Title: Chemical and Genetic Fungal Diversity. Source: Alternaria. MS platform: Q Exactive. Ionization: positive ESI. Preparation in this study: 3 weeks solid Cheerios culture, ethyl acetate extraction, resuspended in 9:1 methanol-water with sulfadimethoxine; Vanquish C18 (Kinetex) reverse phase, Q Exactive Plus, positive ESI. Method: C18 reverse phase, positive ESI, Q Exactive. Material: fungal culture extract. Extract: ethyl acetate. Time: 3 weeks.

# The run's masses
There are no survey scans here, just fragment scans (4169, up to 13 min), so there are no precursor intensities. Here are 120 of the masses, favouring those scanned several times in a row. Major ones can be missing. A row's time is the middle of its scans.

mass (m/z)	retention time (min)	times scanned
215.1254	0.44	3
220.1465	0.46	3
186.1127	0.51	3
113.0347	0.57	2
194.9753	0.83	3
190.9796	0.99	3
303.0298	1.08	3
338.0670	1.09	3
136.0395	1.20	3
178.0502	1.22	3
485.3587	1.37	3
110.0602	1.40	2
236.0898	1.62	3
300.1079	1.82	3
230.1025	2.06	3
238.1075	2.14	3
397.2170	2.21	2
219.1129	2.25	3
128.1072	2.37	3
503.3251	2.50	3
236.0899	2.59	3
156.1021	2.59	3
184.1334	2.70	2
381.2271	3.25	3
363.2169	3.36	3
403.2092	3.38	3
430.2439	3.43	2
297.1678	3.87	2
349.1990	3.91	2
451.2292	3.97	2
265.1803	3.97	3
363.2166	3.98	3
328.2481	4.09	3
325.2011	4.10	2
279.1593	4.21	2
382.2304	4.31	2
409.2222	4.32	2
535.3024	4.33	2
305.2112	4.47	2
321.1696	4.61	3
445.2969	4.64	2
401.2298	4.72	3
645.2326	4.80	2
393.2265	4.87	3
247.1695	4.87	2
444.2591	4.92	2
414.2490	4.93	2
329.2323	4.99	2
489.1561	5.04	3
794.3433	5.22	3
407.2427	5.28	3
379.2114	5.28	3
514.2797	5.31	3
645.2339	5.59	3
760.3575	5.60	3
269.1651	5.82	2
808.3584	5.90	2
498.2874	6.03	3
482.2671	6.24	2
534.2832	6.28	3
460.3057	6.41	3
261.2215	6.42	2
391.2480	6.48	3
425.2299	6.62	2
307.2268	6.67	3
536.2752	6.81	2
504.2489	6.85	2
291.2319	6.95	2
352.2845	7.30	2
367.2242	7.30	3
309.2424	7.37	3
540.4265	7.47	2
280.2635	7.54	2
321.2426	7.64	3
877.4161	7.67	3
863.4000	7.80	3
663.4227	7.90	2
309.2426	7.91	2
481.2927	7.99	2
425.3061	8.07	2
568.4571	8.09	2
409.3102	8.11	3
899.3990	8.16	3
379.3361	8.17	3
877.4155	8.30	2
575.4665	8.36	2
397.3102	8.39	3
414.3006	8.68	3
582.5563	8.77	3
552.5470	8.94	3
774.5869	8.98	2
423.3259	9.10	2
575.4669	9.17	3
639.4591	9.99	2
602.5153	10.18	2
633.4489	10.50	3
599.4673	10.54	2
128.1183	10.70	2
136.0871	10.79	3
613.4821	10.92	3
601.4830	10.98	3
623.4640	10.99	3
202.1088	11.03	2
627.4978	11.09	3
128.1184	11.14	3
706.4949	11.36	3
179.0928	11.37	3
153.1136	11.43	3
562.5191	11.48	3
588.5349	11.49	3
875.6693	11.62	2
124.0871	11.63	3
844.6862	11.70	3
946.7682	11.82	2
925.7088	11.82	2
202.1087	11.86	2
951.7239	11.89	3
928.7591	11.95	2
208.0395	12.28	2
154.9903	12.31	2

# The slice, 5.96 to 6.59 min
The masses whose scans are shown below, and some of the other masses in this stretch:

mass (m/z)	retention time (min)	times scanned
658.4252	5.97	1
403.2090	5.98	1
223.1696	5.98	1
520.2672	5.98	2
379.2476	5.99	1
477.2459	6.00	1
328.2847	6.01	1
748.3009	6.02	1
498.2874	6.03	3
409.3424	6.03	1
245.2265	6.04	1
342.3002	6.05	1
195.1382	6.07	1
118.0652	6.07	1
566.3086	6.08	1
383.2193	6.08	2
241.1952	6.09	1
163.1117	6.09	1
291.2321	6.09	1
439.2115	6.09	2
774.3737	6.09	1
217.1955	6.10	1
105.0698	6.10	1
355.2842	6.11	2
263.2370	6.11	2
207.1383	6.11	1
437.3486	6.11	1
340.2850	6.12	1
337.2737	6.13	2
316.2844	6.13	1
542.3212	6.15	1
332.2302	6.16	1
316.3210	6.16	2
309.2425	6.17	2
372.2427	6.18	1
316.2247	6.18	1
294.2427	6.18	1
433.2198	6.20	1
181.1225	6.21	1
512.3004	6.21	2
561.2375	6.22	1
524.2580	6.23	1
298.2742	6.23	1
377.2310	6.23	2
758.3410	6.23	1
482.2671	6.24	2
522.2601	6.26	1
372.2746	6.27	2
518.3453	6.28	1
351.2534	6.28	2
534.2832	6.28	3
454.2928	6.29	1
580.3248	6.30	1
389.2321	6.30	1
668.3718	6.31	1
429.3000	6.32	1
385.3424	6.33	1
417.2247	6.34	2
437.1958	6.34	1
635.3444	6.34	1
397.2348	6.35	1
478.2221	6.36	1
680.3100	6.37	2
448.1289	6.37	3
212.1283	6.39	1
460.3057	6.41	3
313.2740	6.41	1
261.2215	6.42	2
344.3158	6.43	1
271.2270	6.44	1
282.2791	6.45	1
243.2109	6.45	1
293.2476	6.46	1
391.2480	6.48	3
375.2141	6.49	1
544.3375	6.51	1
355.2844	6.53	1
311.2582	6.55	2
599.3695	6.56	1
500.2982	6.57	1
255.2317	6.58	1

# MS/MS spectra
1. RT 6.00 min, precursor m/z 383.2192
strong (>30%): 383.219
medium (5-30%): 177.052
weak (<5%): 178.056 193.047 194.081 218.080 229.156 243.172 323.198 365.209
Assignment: Ion C22H32NaO4+, likely [M+Na]+ of C22H32O4; structure open. Class: Prenol lipids.
Annotated peaks:
  383.219 = C22H32NaO4+ precursor
  365.209 = C22H30NaO3+ loss of H2O
  243.172 = C15H24NaO+ loss of C7H8O3
  229.156 = C14H22NaO+ loss of C8H10O3
  177.052 = C8H10NaO3+

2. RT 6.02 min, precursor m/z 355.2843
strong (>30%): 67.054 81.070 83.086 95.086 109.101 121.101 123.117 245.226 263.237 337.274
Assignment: Ion formula C21H39O4+; adduct and structure open.
Annotated peaks:
  337.274 = C21H37O3+ loss of H2O
  263.237 = C18H31O+ loss of C3H8O3
  245.226 = C18H29+
  123.117 = C9H15+
  109.101 = C8H13+
  95.086 = C7H11+
  83.086 = C6H11+
  81.070 = C6H9+
  67.054 = C5H7+

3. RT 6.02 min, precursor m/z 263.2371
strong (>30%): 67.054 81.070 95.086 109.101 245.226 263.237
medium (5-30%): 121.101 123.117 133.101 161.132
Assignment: Ion formula C18H31O+; adduct and structure open. Class: Fatty Acyls.
Annotated peaks:
  263.237 = C18H31O+ precursor
  245.226 = C18H29+ loss of H2O
  161.132 = C12H17+ loss of C6H14O
  133.101 = C10H13+ loss of C8H18O
  123.117 = C9H15+ loss of C9H16O
  109.101 = C8H13+ loss of C10H18O
  95.086 = C7H11+ loss of C11H20O
  81.070 = C6H9+ loss of C12H22O
  67.054 = C5H7+ loss of C13H24O

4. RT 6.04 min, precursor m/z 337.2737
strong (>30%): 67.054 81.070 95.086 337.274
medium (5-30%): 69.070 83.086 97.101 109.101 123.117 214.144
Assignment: Likely the lipid MG 18:2 (C21H38O4, [M+H-H2O]+).
Annotated peaks:
  337.274 = C21H37O3+ precursor
  123.117 = C9H15+
  109.101 = C8H13+
  97.101 = C7H13+
  95.086 = C7H11+
  83.086 = C6H11+
  81.070 = C6H9+
  69.070 = C5H9+
  67.054 = C5H7+

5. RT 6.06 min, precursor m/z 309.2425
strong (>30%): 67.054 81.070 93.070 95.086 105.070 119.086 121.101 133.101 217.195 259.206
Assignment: Ion formula C19H33O3+; adduct and structure open.
Annotated peaks:
  259.206 = C18H27O+
  217.195 = C16H25+ loss of C3H8O3
  133.101 = C10H13+ loss of C9H20O3
  119.086 = C9H11+ loss of C10H22O3
  105.070 = C8H9+
  95.086 = C7H11+
  93.070 = C7H9+
  81.070 = C6H9+
  67.054 = C5H7+

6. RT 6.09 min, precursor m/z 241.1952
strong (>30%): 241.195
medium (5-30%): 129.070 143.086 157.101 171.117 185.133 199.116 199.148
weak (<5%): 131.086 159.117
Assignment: Ion formula C18H25+; adduct and structure open.
Candidates for C18H24 [M+H]+, with the chance of each:
  octadeca-1,3,5,7,9,11,13-heptaene, C=CC=CC=CC=CC=CC=CC=CCCCC 7%
  none of these 93%
Annotated peaks:
  241.195 = C18H25+ precursor
  199.148 = C15H19+ loss of C3H6
  185.133 = C14H17+ loss of C4H8
  171.117 = C13H15+ loss of C5H10
  159.117 = C12H15+ loss of C6H10
  157.101 = C12H13+ loss of C6H12
  143.086 = C11H11+ loss of C7H14
  131.086 = C10H11+ loss of C8H14
  129.070 = C10H9+ loss of C8H16

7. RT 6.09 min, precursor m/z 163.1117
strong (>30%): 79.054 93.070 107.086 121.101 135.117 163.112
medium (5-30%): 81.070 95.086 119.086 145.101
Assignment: Level 3: related to the [M+H-H2O]+ ion of 3-(2-methylpropyl)-3a,4,5,6-tetrahydro-2-benzofuran-1(3h)-one, CC(C)CC1OC(=O)C2=CCCCC21, with -CH2 (-14.0157 Da). Ion formula C11H15O+. Treat the relationship as a lead only.
Annotated peaks:
  163.112 = C11H15O+ precursor
  145.101 = C11H13+ loss of H2O
  135.117 = C10H15+ loss of CO
  119.086 = C9H11+ loss of C2H4O
  107.086 = C8H11+ loss of C3H4O
  95.086 = C7H11+ loss of C4H4O
  93.070 = C7H9+ loss of C4H6O
  81.070 = C6H9+ loss of C5H6O
  79.054 = C6H7+ loss of C5H8O

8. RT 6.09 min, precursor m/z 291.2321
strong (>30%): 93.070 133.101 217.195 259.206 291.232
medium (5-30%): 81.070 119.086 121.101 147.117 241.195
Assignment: Ion formula C19H31O2+; adduct and structure open.
Annotated peaks:
  291.232 = C19H31O2+ precursor
  259.206 = C18H27O+ loss of CH4O
  241.195 = C18H25+
  217.195 = C16H25+ loss of C3H6O2
  147.117 = C11H15+ loss of C8H16O2
  133.101 = C10H13+ loss of C9H18O2
  119.086 = C9H11+ loss of C10H20O2
  93.070 = C7H9+ loss of C12H22O2
  81.070 = C6H9+

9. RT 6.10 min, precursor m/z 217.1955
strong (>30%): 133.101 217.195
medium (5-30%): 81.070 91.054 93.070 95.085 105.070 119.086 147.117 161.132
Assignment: Ion formula C16H25+; adduct and structure open.
Annotated peaks:
  217.195 = C16H25+ precursor
  161.132 = C12H17+ loss of C4H8
  147.117 = C11H15+ loss of C5H10
  133.101 = C10H13+ loss of C6H12
  119.086 = C9H11+ loss of C7H14
  105.070 = C8H9+ loss of C8H16
  95.085 = C7H11+ loss of C9H14
  93.070 = C7H9+ loss of C9H16
  91.054 = C7H7+ loss of C9H18
  81.070 = C6H9+ loss of C10H16

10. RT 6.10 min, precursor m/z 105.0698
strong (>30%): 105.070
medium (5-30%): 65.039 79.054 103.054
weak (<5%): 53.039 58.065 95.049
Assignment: Ion formula C8H9+; adduct and structure open.
Annotated peaks:
  105.070 = C8H9+ precursor
  79.054 = C6H7+ loss of C2H2
  65.039 = C5H5+ loss of C3H4
  53.039 = C4H5+ loss of C4H4

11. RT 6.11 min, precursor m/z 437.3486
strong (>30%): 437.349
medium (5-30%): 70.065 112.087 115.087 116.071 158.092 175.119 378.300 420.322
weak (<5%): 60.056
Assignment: Ion C24H45N4O3+, likely [M+H]+ of C24H44N4O3; structure open. Class: Carboxylic acids and derivatives.
Annotated peaks:
  437.349 = C24H45N4O3+ precursor
  420.322 = C24H42N3O3+ loss of NH3
  378.300 = C23H40NO3+ loss of CH5N3
  175.119 = C6H15N4O2+
  158.092 = C6H12N3O2+
  116.071 = C5H10NO2+
  115.087 = C5H11N2O+
  112.087 = C5H10N3+
  70.065 = C4H8N+

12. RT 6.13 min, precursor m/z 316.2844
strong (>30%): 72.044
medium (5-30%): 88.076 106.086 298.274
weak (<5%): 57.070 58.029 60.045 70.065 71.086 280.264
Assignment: Ion C18H38NO3+, likely [M+H]+ of C18H37NO3; structure open.
Annotated peaks:
  298.274 = C18H36NO2+ loss of H2O
  280.264 = C18H34NO+ loss of 2 H2O
  106.086 = C4H12NO2+
  88.076 = C4H10NO+
  72.044 = C3H6NO+
  60.045 = C2H6NO+
  57.070 = C4H9+

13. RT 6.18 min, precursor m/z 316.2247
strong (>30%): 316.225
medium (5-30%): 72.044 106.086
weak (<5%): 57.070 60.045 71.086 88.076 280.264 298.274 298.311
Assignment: Ion formula C18H31NNaO2+; adduct and structure open. Another ion of the same compound would help confirm this.
Annotated peaks:
  316.225 = C18H31NNaO2+ precursor
  106.086 = C4H12NO2+
  88.076 = C4H10NO+
  72.044 = C3H6NO+
  71.086 = C5H11+
  60.045 = C2H6NO+
  57.070 = C4H9+

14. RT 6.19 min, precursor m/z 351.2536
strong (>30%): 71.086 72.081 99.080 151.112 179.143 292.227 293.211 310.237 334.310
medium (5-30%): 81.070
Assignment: Ion formula C21H35O4+; adduct and structure open. A better scan would help confirm this.
Annotated peaks:
  293.211 = C18H29O3+ loss of C3H6O
  179.143 = C12H19O+ loss of C9H16O3
  151.112 = C10H15O+
  99.080 = C6H11O+
  81.070 = C6H9+
  71.086 = C5H11+

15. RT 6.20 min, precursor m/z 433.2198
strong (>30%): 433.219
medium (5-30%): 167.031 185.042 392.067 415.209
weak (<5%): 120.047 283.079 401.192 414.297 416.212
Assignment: Ion C22H34NaO7+, likely [M+Na]+ of C22H34O7; structure open.
Annotated peaks:
  433.219 = C22H34NaO7+ precursor
  415.209 = C22H32NaO6+ loss of H2O
  283.079 = C11H16NaO7+ loss of C11H18
  185.042 = C6H10NaO5+
  167.031 = C6H8NaO4+

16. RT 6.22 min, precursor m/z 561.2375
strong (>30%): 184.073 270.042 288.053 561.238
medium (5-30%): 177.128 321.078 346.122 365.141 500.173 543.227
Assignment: Precursor loses H2O to 543.227. Ranked ion formulas (unconfirmed): C27H37N4O7S+, score 0.21. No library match.

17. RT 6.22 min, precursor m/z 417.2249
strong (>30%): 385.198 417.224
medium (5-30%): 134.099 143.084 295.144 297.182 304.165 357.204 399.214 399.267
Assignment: Ion formula C22H34NaO6+; adduct and structure open. A better scan would help confirm this.

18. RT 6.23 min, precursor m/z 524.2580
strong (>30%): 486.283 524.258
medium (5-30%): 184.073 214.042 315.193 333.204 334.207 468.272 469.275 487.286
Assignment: No confident formula. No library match.

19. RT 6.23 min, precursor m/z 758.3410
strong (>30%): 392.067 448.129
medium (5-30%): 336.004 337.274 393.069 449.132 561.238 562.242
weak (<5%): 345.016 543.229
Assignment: No confident formula. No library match.

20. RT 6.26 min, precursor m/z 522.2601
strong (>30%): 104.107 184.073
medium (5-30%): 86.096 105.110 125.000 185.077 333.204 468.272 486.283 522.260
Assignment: Precursor loses HCl to 486.283. Small ions: 104.107 C5H14NO+, 86.096 C5H12N+. Possible markers: 104.107 (choline). No confident formula. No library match.

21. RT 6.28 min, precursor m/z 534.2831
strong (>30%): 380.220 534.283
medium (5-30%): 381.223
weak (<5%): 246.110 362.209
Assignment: Ion formula probably C30H41NNaO6+.
Annotated peaks:
  534.283 = C30H41NNaO6+ precursor
  380.220 = C22H31NNaO3+ loss of C8H10O3

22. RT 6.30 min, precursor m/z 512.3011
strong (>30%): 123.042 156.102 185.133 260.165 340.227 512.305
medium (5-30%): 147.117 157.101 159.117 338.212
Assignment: Ion formula probably C30H42NO6+.
Annotated peaks:
  512.305 = C30H42NO6+ precursor
  340.227 = C22H30NO2+ loss of C8H12O4
  338.212 = C22H28NO2+ loss of C8H14O4
  260.165 = C16H22NO2+
  185.133 = C14H17+
  159.117 = C12H15+
  157.101 = C12H13+
  156.102 = C8H14NO2+
  147.117 = C11H15+

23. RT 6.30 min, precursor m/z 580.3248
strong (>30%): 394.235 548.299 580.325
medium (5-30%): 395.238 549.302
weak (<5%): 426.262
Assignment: Ion C32H47NNaO7+, likely [M+Na]+ of C32H47NO7; structure open.
Annotated peaks:
  580.325 = C32H47NNaO7+ precursor
  548.299 = C31H43NNaO6+ loss of CH4O
  426.262 = C24H37NNaO4+ loss of C8H10O3
  394.235 = C23H33NNaO3+ loss of C9H14O4

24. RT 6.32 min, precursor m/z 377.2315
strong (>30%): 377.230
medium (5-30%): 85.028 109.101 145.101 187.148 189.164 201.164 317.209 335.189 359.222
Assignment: Ion formula probably C22H33O5+.
Annotated peaks:
  377.230 = C22H33O5+ precursor
  359.222 = C22H31O4+ loss of H2O
  201.164 = C15H21+ loss of C7H12O5
  189.164 = C14H21+ loss of C8H12O5
  187.148 = C14H19+ loss of C8H14O5
  145.101 = C11H13+
  109.101 = C8H13+
  85.028 = C4H5O2+

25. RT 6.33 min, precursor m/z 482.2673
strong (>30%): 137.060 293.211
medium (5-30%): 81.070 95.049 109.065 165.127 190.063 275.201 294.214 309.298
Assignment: Small ions: 165.127 C11H17O+, 109.065 C7H9O+, 95.049 C6H7O+, 81.070 C6H9+. No confident formula. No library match.

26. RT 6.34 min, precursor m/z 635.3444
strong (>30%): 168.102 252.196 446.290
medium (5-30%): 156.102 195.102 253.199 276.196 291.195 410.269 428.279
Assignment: Small ions: 156.102 C8H14NO2+. Ranked ion formulas (unconfirmed): C35H47N4O7+, score 0.17. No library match.

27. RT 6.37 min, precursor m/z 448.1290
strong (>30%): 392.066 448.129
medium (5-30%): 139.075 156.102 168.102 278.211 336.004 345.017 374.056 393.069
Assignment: Likely metal adduct ion.

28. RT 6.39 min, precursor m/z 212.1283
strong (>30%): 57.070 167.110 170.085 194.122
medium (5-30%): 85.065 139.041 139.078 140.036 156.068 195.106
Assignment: Small ions: 85.065 C5H9O+, 57.070 C4H9+. No confident formula. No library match.

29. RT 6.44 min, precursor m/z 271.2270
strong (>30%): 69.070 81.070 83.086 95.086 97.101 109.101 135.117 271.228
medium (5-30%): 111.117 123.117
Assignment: Ion C16H31O3+, likely [M+H]+ of C16H30O3; structure open. Class: Fatty Acyls.
Annotated peaks:
  271.228 = C16H31O3+ precursor
  135.117 = C10H15+
  123.117 = C9H15+ loss of C7H16O3
  111.117 = C8H15+ loss of C8H16O3
  109.101 = C8H13+ loss of C8H18O3
  97.101 = C7H13+ loss of C9H18O3
  95.086 = C7H11+ loss of C9H20O3
  83.086 = C6H11+ loss of C10H20O3
  81.070 = C6H9+ loss of C10H22O3
  69.070 = C5H9+

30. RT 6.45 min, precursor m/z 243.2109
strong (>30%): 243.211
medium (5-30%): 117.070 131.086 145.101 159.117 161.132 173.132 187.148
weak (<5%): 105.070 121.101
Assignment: Ion formula C18H27+; adduct and structure open.
Annotated peaks:
  243.211 = C18H27+ precursor
  187.148 = C14H19+ loss of C4H8
  173.132 = C13H17+ loss of C5H10
  161.132 = C12H17+ loss of C6H10
  159.117 = C12H15+ loss of C6H12
  145.101 = C11H13+ loss of C7H14
  131.086 = C10H11+ loss of C8H16
  117.070 = C9H9+ loss of C9H18
  105.070 = C8H9+ loss of C10H18

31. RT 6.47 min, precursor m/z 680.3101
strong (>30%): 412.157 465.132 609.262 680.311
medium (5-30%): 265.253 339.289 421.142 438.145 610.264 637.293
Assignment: No confident formula. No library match.

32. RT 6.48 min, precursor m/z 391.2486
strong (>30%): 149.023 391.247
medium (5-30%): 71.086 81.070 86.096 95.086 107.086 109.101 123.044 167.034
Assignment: Small ions: 123.044 C7H7O2+, 109.101 C8H13+, 107.086 C8H11+, 95.086 C7H11+, 86.096 C5H12N+, 81.070 C6H9+, 71.086 C5H11+. No confident formula. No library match.

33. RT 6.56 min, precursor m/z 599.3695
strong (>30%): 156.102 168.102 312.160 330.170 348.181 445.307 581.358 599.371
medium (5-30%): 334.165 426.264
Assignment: Ion formula C34H51N2O7+; adduct and structure open.
Annotated peaks:
  599.371 = C34H51N2O7+ precursor
  581.358 = C34H49N2O6+ loss of H2O
  445.307 = C26H41N2O4+ loss of C8H10O3
  426.264 = C26H36NO4+ loss of C8H15NO3
  348.181 = C19H26NO5+
  334.165 = C18H24NO5+
  330.170 = C19H24NO4+
  312.160 = C19H22NO3+
  168.102 = C9H14NO2+
  156.102 = C8H14NO2+

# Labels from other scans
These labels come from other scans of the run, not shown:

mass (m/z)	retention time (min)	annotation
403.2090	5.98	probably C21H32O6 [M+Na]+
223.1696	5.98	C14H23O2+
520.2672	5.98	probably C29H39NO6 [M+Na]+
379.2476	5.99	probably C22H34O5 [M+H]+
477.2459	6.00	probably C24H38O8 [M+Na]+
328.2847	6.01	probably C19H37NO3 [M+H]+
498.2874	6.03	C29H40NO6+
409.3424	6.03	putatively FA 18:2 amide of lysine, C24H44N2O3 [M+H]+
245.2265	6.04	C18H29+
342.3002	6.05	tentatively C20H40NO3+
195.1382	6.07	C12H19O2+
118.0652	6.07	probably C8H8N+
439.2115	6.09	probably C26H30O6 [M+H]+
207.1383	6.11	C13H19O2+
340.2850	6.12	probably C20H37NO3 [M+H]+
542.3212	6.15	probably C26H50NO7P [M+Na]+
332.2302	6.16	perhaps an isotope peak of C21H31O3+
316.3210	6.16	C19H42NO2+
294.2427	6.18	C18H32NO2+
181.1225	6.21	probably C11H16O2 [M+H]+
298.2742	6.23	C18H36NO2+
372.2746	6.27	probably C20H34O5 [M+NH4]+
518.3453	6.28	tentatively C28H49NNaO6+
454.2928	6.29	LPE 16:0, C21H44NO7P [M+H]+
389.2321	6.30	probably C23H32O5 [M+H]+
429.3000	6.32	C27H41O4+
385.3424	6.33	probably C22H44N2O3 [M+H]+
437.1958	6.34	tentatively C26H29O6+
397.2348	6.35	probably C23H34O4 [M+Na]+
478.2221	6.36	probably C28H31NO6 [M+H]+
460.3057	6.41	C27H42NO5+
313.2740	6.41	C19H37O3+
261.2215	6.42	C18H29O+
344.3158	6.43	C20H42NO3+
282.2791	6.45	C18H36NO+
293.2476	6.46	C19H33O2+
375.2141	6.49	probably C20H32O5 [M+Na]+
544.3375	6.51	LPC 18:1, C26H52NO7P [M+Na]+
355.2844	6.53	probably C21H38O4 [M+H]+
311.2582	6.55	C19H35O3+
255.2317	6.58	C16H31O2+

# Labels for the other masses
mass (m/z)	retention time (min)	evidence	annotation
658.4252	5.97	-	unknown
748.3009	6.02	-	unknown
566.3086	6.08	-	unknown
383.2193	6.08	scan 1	probably C22H32O4 [M+Na]+
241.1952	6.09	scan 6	C18H25+
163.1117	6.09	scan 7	C11H15O+
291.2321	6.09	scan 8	C19H31O2+
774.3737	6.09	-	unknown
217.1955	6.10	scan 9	C16H25+
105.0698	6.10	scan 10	C8H9+
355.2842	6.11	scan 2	C21H39O4+
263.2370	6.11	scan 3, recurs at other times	C18H31O+ (perhaps background, or a peak's tail)
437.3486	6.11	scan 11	probably C24H44N4O3 [M+H]+
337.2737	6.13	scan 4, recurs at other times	likely MG 18:2, C21H38O4 [M+H-H2O]+ (perhaps background, or a peak's tail)
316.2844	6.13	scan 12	probably C18H37NO3 [M+H]+
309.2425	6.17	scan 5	C19H33O3+
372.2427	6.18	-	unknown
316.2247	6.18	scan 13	probably C18H31NNaO2+
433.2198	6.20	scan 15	probably C22H34O7 [M+Na]+
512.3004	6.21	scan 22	tentatively C30H42NO6+
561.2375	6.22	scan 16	unknown
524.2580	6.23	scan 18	unknown
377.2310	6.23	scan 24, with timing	tentatively C22H33O5+, though it may just be [M+Na]+ of the molecule that gives 372.2746 (C20H34O5)
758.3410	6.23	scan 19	unknown
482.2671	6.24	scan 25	unknown
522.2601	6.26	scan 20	unknown
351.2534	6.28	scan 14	probably C21H35O4+
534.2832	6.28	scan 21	tentatively C30H41NNaO6+
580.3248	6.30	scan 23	probably C32H47NO7 [M+Na]+
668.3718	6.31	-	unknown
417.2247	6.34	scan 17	probably C22H34NaO6+
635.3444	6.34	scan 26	unknown
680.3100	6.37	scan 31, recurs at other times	unknown (perhaps background, or a peak's tail)
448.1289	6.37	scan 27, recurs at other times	probably a metal adduct ion (perhaps background, or a peak's tail)
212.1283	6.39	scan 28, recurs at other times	unknown (perhaps background, or a peak's tail)
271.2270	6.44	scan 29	probably C16H30O3 [M+H]+
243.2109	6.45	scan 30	C18H27+
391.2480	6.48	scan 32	unknown
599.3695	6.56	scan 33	C34H51N2O7+
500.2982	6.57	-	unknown